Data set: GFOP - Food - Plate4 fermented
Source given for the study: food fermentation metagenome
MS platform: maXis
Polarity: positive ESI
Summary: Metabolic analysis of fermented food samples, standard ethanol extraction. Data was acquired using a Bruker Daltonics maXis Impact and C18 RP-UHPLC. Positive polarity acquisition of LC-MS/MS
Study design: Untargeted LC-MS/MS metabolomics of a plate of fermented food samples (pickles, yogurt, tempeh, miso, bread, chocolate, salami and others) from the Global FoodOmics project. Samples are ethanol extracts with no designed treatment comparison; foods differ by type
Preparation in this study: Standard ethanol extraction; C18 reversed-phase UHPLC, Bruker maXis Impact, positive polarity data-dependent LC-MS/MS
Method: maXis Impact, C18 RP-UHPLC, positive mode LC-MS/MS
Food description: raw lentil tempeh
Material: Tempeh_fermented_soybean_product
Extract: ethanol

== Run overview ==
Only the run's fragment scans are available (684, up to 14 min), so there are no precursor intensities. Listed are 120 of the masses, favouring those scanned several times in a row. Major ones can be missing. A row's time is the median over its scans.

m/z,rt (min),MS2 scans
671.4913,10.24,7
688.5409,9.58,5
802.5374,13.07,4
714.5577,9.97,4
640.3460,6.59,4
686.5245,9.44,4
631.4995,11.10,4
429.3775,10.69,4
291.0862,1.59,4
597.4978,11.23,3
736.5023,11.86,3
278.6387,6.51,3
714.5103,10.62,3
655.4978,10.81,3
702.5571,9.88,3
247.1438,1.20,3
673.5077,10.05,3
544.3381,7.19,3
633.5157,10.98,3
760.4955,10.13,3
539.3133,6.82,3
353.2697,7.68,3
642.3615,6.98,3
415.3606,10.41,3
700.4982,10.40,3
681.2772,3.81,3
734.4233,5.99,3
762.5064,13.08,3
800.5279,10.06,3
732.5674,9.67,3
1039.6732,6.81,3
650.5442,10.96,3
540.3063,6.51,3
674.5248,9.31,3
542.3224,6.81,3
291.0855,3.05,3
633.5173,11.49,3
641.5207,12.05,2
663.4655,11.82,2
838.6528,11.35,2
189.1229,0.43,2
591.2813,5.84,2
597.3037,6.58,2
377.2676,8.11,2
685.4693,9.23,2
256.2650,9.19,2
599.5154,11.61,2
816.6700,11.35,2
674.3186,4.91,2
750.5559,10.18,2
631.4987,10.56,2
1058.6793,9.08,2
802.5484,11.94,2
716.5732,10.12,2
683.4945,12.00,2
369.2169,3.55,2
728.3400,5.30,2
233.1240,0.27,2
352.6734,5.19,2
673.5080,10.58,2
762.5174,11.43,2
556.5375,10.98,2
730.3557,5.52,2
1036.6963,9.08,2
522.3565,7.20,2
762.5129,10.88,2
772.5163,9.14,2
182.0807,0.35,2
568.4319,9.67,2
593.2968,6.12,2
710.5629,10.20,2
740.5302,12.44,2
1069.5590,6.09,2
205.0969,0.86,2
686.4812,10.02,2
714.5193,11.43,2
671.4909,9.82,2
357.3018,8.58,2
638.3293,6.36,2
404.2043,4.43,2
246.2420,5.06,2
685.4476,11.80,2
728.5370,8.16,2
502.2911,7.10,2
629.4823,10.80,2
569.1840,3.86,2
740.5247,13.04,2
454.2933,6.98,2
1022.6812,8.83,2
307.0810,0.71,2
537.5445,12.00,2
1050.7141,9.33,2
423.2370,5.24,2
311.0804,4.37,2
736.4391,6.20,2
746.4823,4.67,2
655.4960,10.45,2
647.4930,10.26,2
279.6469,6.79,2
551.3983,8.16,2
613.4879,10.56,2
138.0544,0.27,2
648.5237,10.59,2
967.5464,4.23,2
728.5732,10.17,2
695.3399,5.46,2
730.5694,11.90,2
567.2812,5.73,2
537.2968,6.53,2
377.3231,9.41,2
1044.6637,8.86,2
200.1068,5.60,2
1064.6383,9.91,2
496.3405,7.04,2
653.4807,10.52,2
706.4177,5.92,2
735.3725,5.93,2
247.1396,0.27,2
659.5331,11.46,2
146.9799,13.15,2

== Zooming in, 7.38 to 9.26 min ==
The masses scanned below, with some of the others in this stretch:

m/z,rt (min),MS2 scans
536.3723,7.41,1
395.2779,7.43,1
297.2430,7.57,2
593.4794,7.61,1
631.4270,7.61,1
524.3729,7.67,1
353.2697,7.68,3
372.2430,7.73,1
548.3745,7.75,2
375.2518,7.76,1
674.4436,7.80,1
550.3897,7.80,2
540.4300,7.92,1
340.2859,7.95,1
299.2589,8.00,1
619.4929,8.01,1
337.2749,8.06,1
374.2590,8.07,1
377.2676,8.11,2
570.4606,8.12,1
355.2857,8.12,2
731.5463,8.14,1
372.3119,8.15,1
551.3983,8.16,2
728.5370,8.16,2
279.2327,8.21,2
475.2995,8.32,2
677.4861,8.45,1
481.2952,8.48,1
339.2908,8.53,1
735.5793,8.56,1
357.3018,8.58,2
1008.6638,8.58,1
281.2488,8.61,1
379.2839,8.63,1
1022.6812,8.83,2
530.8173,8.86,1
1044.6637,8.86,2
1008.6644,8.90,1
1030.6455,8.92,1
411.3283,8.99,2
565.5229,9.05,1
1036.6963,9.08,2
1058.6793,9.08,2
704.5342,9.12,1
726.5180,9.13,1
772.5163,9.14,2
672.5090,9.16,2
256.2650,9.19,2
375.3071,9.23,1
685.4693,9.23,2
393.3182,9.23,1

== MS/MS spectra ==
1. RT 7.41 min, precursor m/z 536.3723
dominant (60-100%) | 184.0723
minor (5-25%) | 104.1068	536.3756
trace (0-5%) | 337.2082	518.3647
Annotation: Probably LPC 19:1, C27H54NO7P, as [M+H]+. Estimated probability 0.81.
Peak assignments: 536.3756 C27H55NO7P+ (precursor) | 518.3647 C27H53NO6P+ (loss of H2O) | 184.0723 C5H15NO4P+ | 104.1068 C5H14NO+

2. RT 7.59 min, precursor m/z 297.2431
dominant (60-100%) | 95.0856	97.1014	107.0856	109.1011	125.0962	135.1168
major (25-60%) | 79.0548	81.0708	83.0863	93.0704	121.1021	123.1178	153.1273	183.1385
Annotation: Tentatively the lipid FA 18:2;O (C18H32O3, [M+H]+). Estimated probability 0.54.
Peak assignments: 183.1385 C11H19O2+ | 153.1273 C10H17O+ | 135.1168 C10H15+ | 125.0962 C8H13O+ | 123.1178 C9H15+ | 121.1021 C9H13+ | 109.1011 C8H13+ | 107.0856 C8H11+ | 97.1014 C7H13+ | 95.0856 C7H11+ | 93.0704 C7H9+ | 83.0863 C6H11+ | 81.0708 C6H9+ | 79.0548 C6H7+

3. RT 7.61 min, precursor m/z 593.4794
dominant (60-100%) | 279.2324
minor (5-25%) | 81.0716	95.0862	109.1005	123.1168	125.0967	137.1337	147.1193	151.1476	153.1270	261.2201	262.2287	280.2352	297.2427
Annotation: Ion formula C36H65O6+; adduct and structure open. Estimated probability 1.00. Class: Fatty Acyls.
Peak assignments: 297.2427 C18H33O3+ | 279.2324 C18H31O2+ | 261.2201 C18H29O+ | 153.1270 C10H17O+ | 151.1476 C11H19+ | 137.1337 C10H17+ | 125.0967 C8H13O+ | 123.1168 C9H15+ | 109.1005 C8H13+ | 95.0862 C7H11+ | 81.0716 C6H9+

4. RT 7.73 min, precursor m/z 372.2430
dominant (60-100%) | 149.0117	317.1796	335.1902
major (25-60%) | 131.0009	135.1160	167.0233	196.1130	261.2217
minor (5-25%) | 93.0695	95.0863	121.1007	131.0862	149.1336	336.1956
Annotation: By mass alone: 149.1336 C11H17+, 95.0863 C7H11+. Formula: undetermined. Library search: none.

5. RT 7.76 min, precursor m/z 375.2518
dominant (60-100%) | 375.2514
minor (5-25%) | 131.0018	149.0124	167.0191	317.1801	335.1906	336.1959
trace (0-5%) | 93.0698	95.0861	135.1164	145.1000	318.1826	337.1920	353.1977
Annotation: Ion formula C21H36NaO4+; adduct and structure open. Another ion of the same compound would help confirm this.

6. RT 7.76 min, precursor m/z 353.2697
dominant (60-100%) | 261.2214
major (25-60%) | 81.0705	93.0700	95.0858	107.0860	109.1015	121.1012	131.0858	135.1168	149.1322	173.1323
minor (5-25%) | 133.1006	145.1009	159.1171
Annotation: Probably MG 18:3, C21H36O4, as [M+H]+. Estimated probability 0.82.
Peak assignments: 261.2214 C18H29O+ (loss of C3H8O3) | 173.1323 C13H17+ | 159.1171 C12H15+ | 149.1322 C11H17+ | 145.1009 C11H13+ | 135.1168 C10H15+ | 133.1006 C10H13+ | 131.0858 C10H11+ | 121.1012 C9H13+ | 109.1015 C8H13+ | 107.0860 C8H11+ | 95.0858 C7H11+ | 93.0700 C7H9+ | 81.0705 C6H9+

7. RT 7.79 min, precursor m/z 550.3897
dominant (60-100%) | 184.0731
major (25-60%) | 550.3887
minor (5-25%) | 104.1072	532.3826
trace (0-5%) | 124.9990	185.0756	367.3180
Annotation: Lipid: LPC 20:1 (C28H56NO7P, [M+H]+).
Peak assignments: 550.3887 C28H57NO7P+ (precursor) | 184.0731 C5H15NO4P+ | 104.1072 C5H14NO+

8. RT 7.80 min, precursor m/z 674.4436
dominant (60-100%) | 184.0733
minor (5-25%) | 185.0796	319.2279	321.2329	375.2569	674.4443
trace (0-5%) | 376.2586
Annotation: Tentatively the lipid PS O-29:3 (C35H64NO9P, [M+H]+). Estimated probability 0.56.
Peak assignments: 674.4443 C35H65NO9P+ (precursor) | 375.2569 C23H35O4+ | 319.2279 C20H31O3+

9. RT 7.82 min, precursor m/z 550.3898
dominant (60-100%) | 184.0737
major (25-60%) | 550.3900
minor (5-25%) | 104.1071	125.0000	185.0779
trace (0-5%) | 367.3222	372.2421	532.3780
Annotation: Level 3: LPC 20:1 | C28H56NO7P | [M+H]+. The chain is known only by its carbons and double bonds.
Peak assignments: 550.3900 C28H57NO7P+ (precursor) | 367.3222 C23H43O3+ | 125.0000 C2H6O4P+ | 104.1071 C5H14NO+

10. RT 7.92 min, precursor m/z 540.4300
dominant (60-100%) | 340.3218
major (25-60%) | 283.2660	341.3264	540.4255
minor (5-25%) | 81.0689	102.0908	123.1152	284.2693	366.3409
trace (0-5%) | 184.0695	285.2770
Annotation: Likely formula C31H57NO6 ([M+H]+, ion C31H58NO6+). Estimated probability 0.81. Class: Fatty Acyls.
Structure candidates for C31H57NO6 [M+H]+, most likely first: CCCCCCCCCCCCCCCC(=O)OCCN1C(C)(C)CC(OC(=O)CCC(=O)O)CC1(C)C (in silico) 23% | something else 77%
Peak assignments: 540.4255 C31H58NO6+ (precursor) | 340.3218 C21H42NO2+ | 283.2660 C18H35O2+ | 123.1152 C9H15+ | 102.0908 C5H12NO+ | 81.0689 C6H9+

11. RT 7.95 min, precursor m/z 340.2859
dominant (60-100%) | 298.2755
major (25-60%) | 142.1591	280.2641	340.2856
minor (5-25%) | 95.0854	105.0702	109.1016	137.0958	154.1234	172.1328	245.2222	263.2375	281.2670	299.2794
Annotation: Ion formula C20H38NO3+; adduct and structure open. Estimated probability 0.99.
Peak assignments: 340.2856 C20H38NO3+ (precursor) | 298.2755 C18H36NO2+ (loss of C2H2O) | 280.2641 C18H34NO+ (loss of C2H4O2) | 263.2375 C18H31O+ (loss of C2H7NO2) | 172.1328 C9H18NO2+ | 154.1234 C9H16NO+ | 142.1591 C9H20N+ | 137.0958 C9H13O+ | 109.1016 C8H13+ | 105.0702 C8H9+ | 95.0854 C7H11+

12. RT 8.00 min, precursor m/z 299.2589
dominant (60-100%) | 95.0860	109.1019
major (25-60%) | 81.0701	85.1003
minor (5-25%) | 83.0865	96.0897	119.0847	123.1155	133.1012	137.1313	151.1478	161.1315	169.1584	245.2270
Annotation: Ion formula C18H35O3+; adduct and structure open. Estimated probability 1.00.
Peak assignments: 245.2270 C18H29+ (loss of 3 H2O) | 169.1584 C11H21O+ | 161.1315 C12H17+ | 151.1478 C11H19+ | 137.1313 C10H17+ | 133.1012 C10H13+ | 123.1155 C9H15+ | 119.0847 C9H11+ | 109.1019 C8H13+ | 95.0860 C7H11+ | 85.1003 C6H13+ | 83.0865 C6H11+ | 81.0701 C6H9+

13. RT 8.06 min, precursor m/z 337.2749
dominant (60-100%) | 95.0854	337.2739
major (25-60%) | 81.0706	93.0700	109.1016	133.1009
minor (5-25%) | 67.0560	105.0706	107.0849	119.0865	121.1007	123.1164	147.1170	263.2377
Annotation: Tentatively the lipid MG 18:2 (C21H38O4, [M+H-H2O]+). Estimated probability 0.57.
Peak assignments: 337.2739 C21H37O3+ (precursor) | 263.2377 C18H31O+ (loss of C3H6O2) | 147.1170 C11H15+ | 133.1009 C10H13+ | 123.1164 C9H15+ | 121.1007 C9H13+ | 119.0865 C9H11+ | 109.1016 C8H13+ | 107.0849 C8H11+ | 105.0706 C8H9+ | 95.0854 C7H11+ | 93.0700 C7H9+ | 81.0706 C6H9+ | 67.0560 C5H7+

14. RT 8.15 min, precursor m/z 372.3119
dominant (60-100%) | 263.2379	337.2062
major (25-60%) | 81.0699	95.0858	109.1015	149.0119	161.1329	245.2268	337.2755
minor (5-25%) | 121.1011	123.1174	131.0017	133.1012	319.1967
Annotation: Ion formula C21H42NO4+; adduct and structure open. Estimated probability 1.00.
Peak assignments: 337.2755 C21H37O3+ (loss of H2O + NH3) | 263.2379 C18H31O+ | 245.2268 C18H29+ | 161.1329 C12H17+ | 133.1012 C10H13+ | 123.1174 C9H15+ | 121.1011 C9H13+ | 109.1015 C8H13+ | 95.0858 C7H11+ | 81.0699 C6H9+

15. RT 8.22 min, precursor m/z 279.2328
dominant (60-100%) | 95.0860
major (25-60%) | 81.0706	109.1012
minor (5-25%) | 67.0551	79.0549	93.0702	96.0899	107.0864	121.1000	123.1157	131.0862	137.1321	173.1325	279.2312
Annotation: C18H30O2, seen as [M+H]+: FA 18:3. Class: fatty acid.
Peak assignments: 279.2312 C18H31O2+ (precursor) | 137.1321 C10H17+ | 131.0862 C10H11+ | 123.1157 C9H15+ | 121.1000 C9H13+ | 109.1012 C8H13+ | 107.0864 C8H11+ | 95.0860 C7H11+ | 93.0702 C7H9+ | 81.0706 C6H9+ | 79.0549 C6H7+ | 67.0551 C5H7+

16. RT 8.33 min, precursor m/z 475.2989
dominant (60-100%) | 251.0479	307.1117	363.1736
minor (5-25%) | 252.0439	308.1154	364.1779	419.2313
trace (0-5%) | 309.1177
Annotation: Likely formula C28H43O4P ([M+H]+, ion C28H44O4P+). Estimated probability 0.90. Class: Organic phosphoric acids and derivatives.
Peak assignments: 419.2313 C24H36O4P+ (loss of C4H8) | 363.1736 C20H28O4P+ | 307.1117 C16H20O4P+

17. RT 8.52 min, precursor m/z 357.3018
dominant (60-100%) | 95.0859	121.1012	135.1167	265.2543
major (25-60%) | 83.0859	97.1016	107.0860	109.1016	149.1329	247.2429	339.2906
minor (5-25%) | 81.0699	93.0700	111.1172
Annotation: MG 18:1, C21H40O4, [M+H]+ (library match). Compound class: monoacylglycerol.
Peak assignments: 339.2906 C21H39O3+ (loss of H2O) | 265.2543 C18H33O+ (loss of C3H8O3) | 247.2429 C18H31+ | 149.1329 C11H17+ | 135.1167 C10H15+ | 121.1012 C9H13+ | 111.1172 C8H15+ | 109.1016 C8H13+ | 107.0860 C8H11+ | 97.1016 C7H13+ | 95.0859 C7H11+ | 93.0700 C7H9+ | 83.0859 C6H11+ | 81.0699 C6H9+

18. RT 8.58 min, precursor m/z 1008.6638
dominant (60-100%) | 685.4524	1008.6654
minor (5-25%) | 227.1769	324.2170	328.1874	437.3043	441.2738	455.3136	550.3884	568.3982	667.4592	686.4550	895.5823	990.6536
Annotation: Likely Surfactin A, CC(C)CCCCCCCC1CC(=O)NC(CCC(=O)O)C(=O)NC(CC(C)C)C(=O)NC(CC(C)C)C(=O)NC(C(C)C)C(=O)NC(CC(=O)O)C(=O)NC(CC(C)C)C(=O)NC(CC(C)C)C(=O)O1 or a close isomer (C51H89N7O13, [M+H]+). Estimated probability 0.89. Class: Peptidomimetics.
Structure candidates for C51H89N7O13 [M+H]+, most likely first: Surfactin A, CC(C)CCCCCCCC1CC(=O)NC(CCC(=O)O)C(=O)NC(CC(C)C)C(=O)NC(CC(C)C)C(=O)NC(C(C)C)C(=O)NC(CC(=O)O)C(=O)NC(CC(C)C)C(=O)NC(CC(C)C)C(=O)O1 13% | CCC(C)CCCCCCC1CC(=O)NC(CCC(=O)O)C(=O)NC(CC(C)C)C(=O)NC(CC(C)C)C(=O)NC(C(C)C)C(=O)NC(CC(=O)O)C(=O)NC(CC(C)C)C(=O)NC(CC(C)C)C(=O)O1 7% | CCC(C)C1NC(=O)C(CC(C)C)NC(=O)C(CC(=O)O)NC(=O)C(C(C)C)NC(=O)C(CC(C)C)NC(=O)C(CC(C)C)NC(=O)C(CCC(=O)O)NC(=O)CC(CCCCCCCC(C)C)OC1=O 5% | something else 75%
Peak assignments: 1008.6654 C51H90N7O13+ (precursor) | 990.6536 C51H88N7O12+ (loss of H2O)

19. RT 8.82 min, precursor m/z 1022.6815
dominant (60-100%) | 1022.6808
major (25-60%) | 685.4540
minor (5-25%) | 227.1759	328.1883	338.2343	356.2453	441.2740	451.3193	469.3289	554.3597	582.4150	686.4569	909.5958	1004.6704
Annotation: C52H91N7O13, [M+H]+: Surfactin B or an isomer (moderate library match). CC(C)CCCCCCCCC1CC(=O)NC(CCC(=O)O)C(=O)NC(CC(C)C)C(=O)NC(CC(C)C)C(=O)NC(C(C)C)C(=O)NC(CC(=O)O)C(=O)NC(CC(C)C)C(=O)NC(CC(C)C)C(=O)O1 Branching and double-bond position are not determined by this spectrum. Class: Peptidomimetics.
Peak assignments: 1022.6808 C52H92N7O13+ (precursor) | 227.1759 C12H23N2O2+

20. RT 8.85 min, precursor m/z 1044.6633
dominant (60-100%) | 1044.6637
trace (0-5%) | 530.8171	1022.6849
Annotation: Elutes with scan 19, and together they fit one molecule, C52H91N7O13, as [M+H]+ there and [M+Na]+ here. So this ion is probably C52H91N7NaO13+.

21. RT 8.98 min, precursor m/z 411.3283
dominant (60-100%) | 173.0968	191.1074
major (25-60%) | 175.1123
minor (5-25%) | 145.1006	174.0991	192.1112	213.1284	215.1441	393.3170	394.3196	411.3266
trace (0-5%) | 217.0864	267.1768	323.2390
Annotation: Ion formula C28H43O2+; adduct and structure open. Estimated probability 1.00. Class: Steroids and steroid derivatives.
Peak assignments: 411.3266 C28H43O2+ (precursor) | 393.3170 C28H41O+ (loss of H2O) | 323.2390 C23H31O+ (loss of C5H12O) | 267.1768 C19H23O+ | 215.1441 C15H19O+ | 213.1284 C15H17O+ | 191.1074 C12H15O2+ | 175.1123 C12H15O+ | 173.0968 C12H13O+ | 145.1006 C11H13+

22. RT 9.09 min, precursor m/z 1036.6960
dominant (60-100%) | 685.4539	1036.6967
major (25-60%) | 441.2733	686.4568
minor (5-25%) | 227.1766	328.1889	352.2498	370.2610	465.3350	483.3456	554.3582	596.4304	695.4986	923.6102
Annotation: Likely formula C53H93N7O13 ([M+H]+, ion C53H94N7O13+). Estimated probability 0.97.
Structure candidates for C53H93N7O13 [M+H]+, most likely first: Surfactin C, CC(C)CCCCCCCCCC1CC(O)=NC(CCC(=O)O)C(O)=NC(CC(C)C)C(O)=NC(CC(C)C)C(O)=NC(C(C)C)C(O)=NC(CC(=O)O)C(O)=NC(CC(C)C)C(O)=NC(CC(C)C)C(=O)O1 11% | CCCCCCCCCCCCC1CC(=O)NC(CCC(=O)O)C(=O)NC(CC(C)C)C(=O)NC(CC(C)C)C(=O)NC(C(C)C)C(=O)NC(CC(=O)O)C(=O)NC(CC(C)C)C(=O)NC(CC(C)C)C(=O)O1 11% | CCC(C)CCCCCCCCC1CC(O)=NC(CCC(=O)O)C(O)=NC(CC(C)C)C(O)=NC(CC(C)C)C(O)=NC(C(C)C)C(O)=NC(CC(=O)O)C(O)=NC(CC(C)C)C(O)=NC(CC(C)C)C(=O)O1 6% | CC(C)CCCCCCCCCCC1OC(=O)C(CC(C)C)NC(=O)C(CC(C)C)NC(=O)C(CC(=O)O)NC(=O)C(C(C)C)NC(=O)C(CC(C)C)NC(=O)C(CC(C)C)NC(=O)C(CCC(=O)O)NC1=O 4% | something else 68%

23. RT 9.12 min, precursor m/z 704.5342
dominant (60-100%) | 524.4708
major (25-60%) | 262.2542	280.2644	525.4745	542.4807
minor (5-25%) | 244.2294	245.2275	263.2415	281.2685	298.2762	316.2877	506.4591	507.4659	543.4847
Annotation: Tentatively the lipid HexCer 32:1;O4 (C38H73NO10, [M+H]+). Estimated probability 0.67.
Peak assignments: 542.4807 C32H64NO5+ | 524.4708 C32H62NO4+ | 506.4591 C32H60NO3+ | 316.2877 C18H38NO3+ | 298.2762 C18H36NO2+ | 280.2644 C18H34NO+ | 262.2542 C18H32N+ | 245.2275 C18H29+ | 244.2294 C14H30NO2+

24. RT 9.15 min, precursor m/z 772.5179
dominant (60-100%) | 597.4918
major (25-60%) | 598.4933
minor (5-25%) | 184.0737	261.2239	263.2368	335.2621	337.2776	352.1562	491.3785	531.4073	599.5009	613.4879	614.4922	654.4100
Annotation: Probably PS 35:3, C41H74NO10P, as [M+H]+. Estimated probability 0.83.
Peak assignments: 654.4100 C35H61NO8P+ | 597.4918 C39H65O4+ | 531.4073 C33H55O5+ | 263.2368 C18H31O+ | 261.2239 C18H29O+

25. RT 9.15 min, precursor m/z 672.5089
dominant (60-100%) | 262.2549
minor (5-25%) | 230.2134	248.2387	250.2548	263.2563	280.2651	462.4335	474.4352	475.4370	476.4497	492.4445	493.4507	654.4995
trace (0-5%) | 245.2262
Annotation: Probably HexCer 31:2;O3, C37H69NO9, as [M+H]+. Estimated probability 0.81.
Peak assignments: 654.4995 C37H68NO8+ (loss of H2O) | 492.4445 C31H58NO3+ | 476.4497 C31H58NO2+ | 474.4352 C31H56NO2+ | 462.4335 C30H56NO2+ | 280.2651 C18H34NO+ | 262.2549 C18H32N+ | 250.2548 C17H32N+ | 248.2387 C17H30N+ | 245.2262 C18H29+ | 230.2134 C13H28NO2+

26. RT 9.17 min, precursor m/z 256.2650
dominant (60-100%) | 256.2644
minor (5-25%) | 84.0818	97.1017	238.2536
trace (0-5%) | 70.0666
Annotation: Likely formula C16H33NO ([M+H]+, ion C16H34NO+). Estimated probability 0.97.
Structure candidates for C16H33NO [M+H]+, most likely first: 1-aminohexadec-3-en-2-ol, CCCCCCCCCCCCC=CC(O)CN 9% | 2-(tetradec-1-enylamino)ethanol, CCCCCCCCCCCCC=CNCCO 3% | something else 88%
Peak assignments: 256.2644 C16H34NO+ (precursor) | 238.2536 C16H32N+ (loss of H2O) | 97.1017 C7H13+ | 84.0818 C5H10N+ | 70.0666 C4H8N+

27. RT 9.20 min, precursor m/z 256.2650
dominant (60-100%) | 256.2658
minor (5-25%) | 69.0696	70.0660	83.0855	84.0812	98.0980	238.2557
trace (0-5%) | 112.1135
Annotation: Likely formula C16H33NO ([M+H]+, ion C16H34NO+). Estimated probability 0.98.
Peak assignments: 256.2658 C16H34NO+ (precursor) | 112.1135 C7H14N+ | 98.0980 C6H12N+ | 84.0812 C5H10N+ | 83.0855 C6H11+ | 70.0660 C4H8N+ | 69.0696 C5H9+

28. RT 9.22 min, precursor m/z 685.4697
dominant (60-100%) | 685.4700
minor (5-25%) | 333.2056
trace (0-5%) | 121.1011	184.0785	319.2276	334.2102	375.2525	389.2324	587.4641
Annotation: Formula candidates: C41H65O8+, score 0.33. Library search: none.

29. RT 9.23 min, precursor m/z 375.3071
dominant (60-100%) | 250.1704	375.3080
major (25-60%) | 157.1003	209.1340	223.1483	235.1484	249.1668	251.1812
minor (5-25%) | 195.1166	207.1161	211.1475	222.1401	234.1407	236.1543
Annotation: Tentative composition C28H39+. Another ion of the same compound would help confirm this. Estimated probability 0.75.
Peak assignments: 375.3080 C28H39+ (precursor) | 251.1812 C19H23+ | 235.1484 C18H19+ | 223.1483 C17H19+ | 211.1475 C16H19+ | 209.1340 C16H17+ | 207.1161 C16H15+ | 195.1166 C15H15+ | 157.1003 C12H13+

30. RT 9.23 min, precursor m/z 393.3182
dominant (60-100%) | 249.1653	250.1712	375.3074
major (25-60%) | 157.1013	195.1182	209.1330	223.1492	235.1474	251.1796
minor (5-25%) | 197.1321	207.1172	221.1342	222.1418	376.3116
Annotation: Tentative composition C28H41O+. Estimated probability 0.86.
Peak assignments: 375.3074 C28H39+ (loss of H2O) | 251.1796 C19H23+ | 249.1653 C19H21+ | 235.1474 C18H19+ | 223.1492 C17H19+ | 221.1342 C17H17+ | 209.1330 C16H17+ | 207.1172 C16H15+ | 197.1321 C15H17+ | 195.1182 C15H15+ | 157.1013 C12H13+

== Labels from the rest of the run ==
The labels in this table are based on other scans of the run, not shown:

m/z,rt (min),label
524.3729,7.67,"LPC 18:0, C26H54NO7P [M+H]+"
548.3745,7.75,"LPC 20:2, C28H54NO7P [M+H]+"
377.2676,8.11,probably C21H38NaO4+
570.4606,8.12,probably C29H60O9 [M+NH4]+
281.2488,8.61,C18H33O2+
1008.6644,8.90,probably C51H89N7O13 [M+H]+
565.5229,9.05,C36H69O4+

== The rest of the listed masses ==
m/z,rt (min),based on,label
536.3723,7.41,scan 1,"likely LPC 19:1, C27H54NO7P [M+H]+"
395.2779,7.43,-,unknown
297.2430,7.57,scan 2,"tentatively FA 18:2;O, C18H32O3 [M+H]+"
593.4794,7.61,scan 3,C36H65O6+
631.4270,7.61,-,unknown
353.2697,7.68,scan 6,"likely MG 18:3, C21H36O4 [M+H]+"
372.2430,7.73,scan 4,unknown
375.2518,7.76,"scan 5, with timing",probably [M+Na]+ of the molecule that gives 353.2697 (likely MG 18:3)
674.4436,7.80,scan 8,"tentatively PS O-29:3, C35H64NO9P [M+H]+"
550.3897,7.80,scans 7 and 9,"LPC 20:1, C28H56NO7P [M+H]+"
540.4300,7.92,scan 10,probably C31H57NO6 [M+H]+
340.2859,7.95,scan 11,C20H38NO3+
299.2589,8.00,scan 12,C18H35O3+
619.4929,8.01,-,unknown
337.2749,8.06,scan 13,"tentatively MG 18:2, C21H38O4 [M+H-H2O]+"
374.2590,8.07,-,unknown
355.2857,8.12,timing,probably [M+H]+ of the molecule that gives 337.2749 (tentatively MG 18:2)
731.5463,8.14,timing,probably [2M+Na]+ of the molecule that gives 337.2749 (tentatively MG 18:2)
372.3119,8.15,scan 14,C21H42NO4+
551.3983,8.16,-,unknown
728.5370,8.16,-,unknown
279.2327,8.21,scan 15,"putatively FA 18:3, C18H30O2 [M+H]+"
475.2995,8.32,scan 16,probably C28H43O4P [M+H]+
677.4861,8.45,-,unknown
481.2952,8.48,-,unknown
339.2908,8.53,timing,probably [M+H-H2O]+ of the molecule that gives 357.3018 (putatively MG 18:1)
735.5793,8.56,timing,probably [2M+Na]+ of the molecule that gives 357.3018 (putatively MG 18:1)
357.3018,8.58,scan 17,"putatively MG 18:1, C21H40O4 [M+H]+"
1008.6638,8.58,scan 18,"likely Surfactin A or an isomer, C51H89N7O13 [M+H]+"
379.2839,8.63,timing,probably [M+Na]+ of the molecule that gives 357.3018 (putatively MG 18:1)
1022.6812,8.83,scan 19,"tentatively Surfactin B or an isomer, C52H91N7O13 [M+H]+"
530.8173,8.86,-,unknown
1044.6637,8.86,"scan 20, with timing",probably [M+Na]+ of the molecule that gives 1022.6812 (tentatively Surfactin B or an isomer)
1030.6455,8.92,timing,probably [M+Na]+ of the molecule that gives 1008.6644 (C51H89N7O13)
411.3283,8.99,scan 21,C28H43O2+
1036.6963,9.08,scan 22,probably C53H93N7O13 [M+H]+
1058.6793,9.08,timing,probably [M+Na]+ of the molecule that gives 1036.6963 (C53H93N7O13)
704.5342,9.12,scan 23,"tentatively HexCer 32:1;O4, C38H73NO10 [M+H]+"
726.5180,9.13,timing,probably [M+Na]+ of the molecule that gives 704.5342 (tentatively HexCer 32:1;O4)
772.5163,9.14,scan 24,"likely PS 35:3, C41H74NO10P [M+H]+"
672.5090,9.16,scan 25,"likely HexCer 31:2;O3, C37H69NO9 [M+H]+"
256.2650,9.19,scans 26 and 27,probably C16H33NO [M+H]+
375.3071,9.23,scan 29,tentatively C28H39+
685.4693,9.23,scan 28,unknown
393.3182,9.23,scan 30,tentatively C28H41O+

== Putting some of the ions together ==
- At 7.68 min, 2 masses probably come from one molecule, likely MG 18:3 (C21H36O4): 353.2697 [M+H]+ and 375.2518 [M+Na]+.
- At 8.06 min, 3 masses probably come from one molecule, tentatively MG 18:2 (C21H38O4): 337.2749 [M+H-H2O]+, 355.2857 [M+H]+ and 731.5463 [2M+Na]+.
- At 8.58 min, 4 masses probably come from one molecule, putatively MG 18:1 (C21H40O4): 357.3018 [M+H]+, 379.2839 [M+Na]+, 339.2908 [M+H-H2O]+ and 735.5793 [2M+Na]+.
- At 8.83 min, 2 masses probably come from one molecule, tentatively Surfactin B or an isomer (C52H91N7O13): 1022.6812 [M+H]+ and 1044.6637 [M+Na]+.
- At 8.90 min, 2 masses probably come from one molecule, C51H89N7O13: 1008.6644 [M+H]+ and 1030.6455 [M+Na]+.
- At 9.08 min, 2 masses probably come from one molecule, C53H93N7O13: 1036.6963 [M+H]+ and 1058.6793 [M+Na]+.
- At 9.12 min, 2 masses probably come from one molecule, tentatively HexCer 32:1;O4 (C38H73NO10): 704.5342 [M+H]+ and 726.5180 [M+Na]+.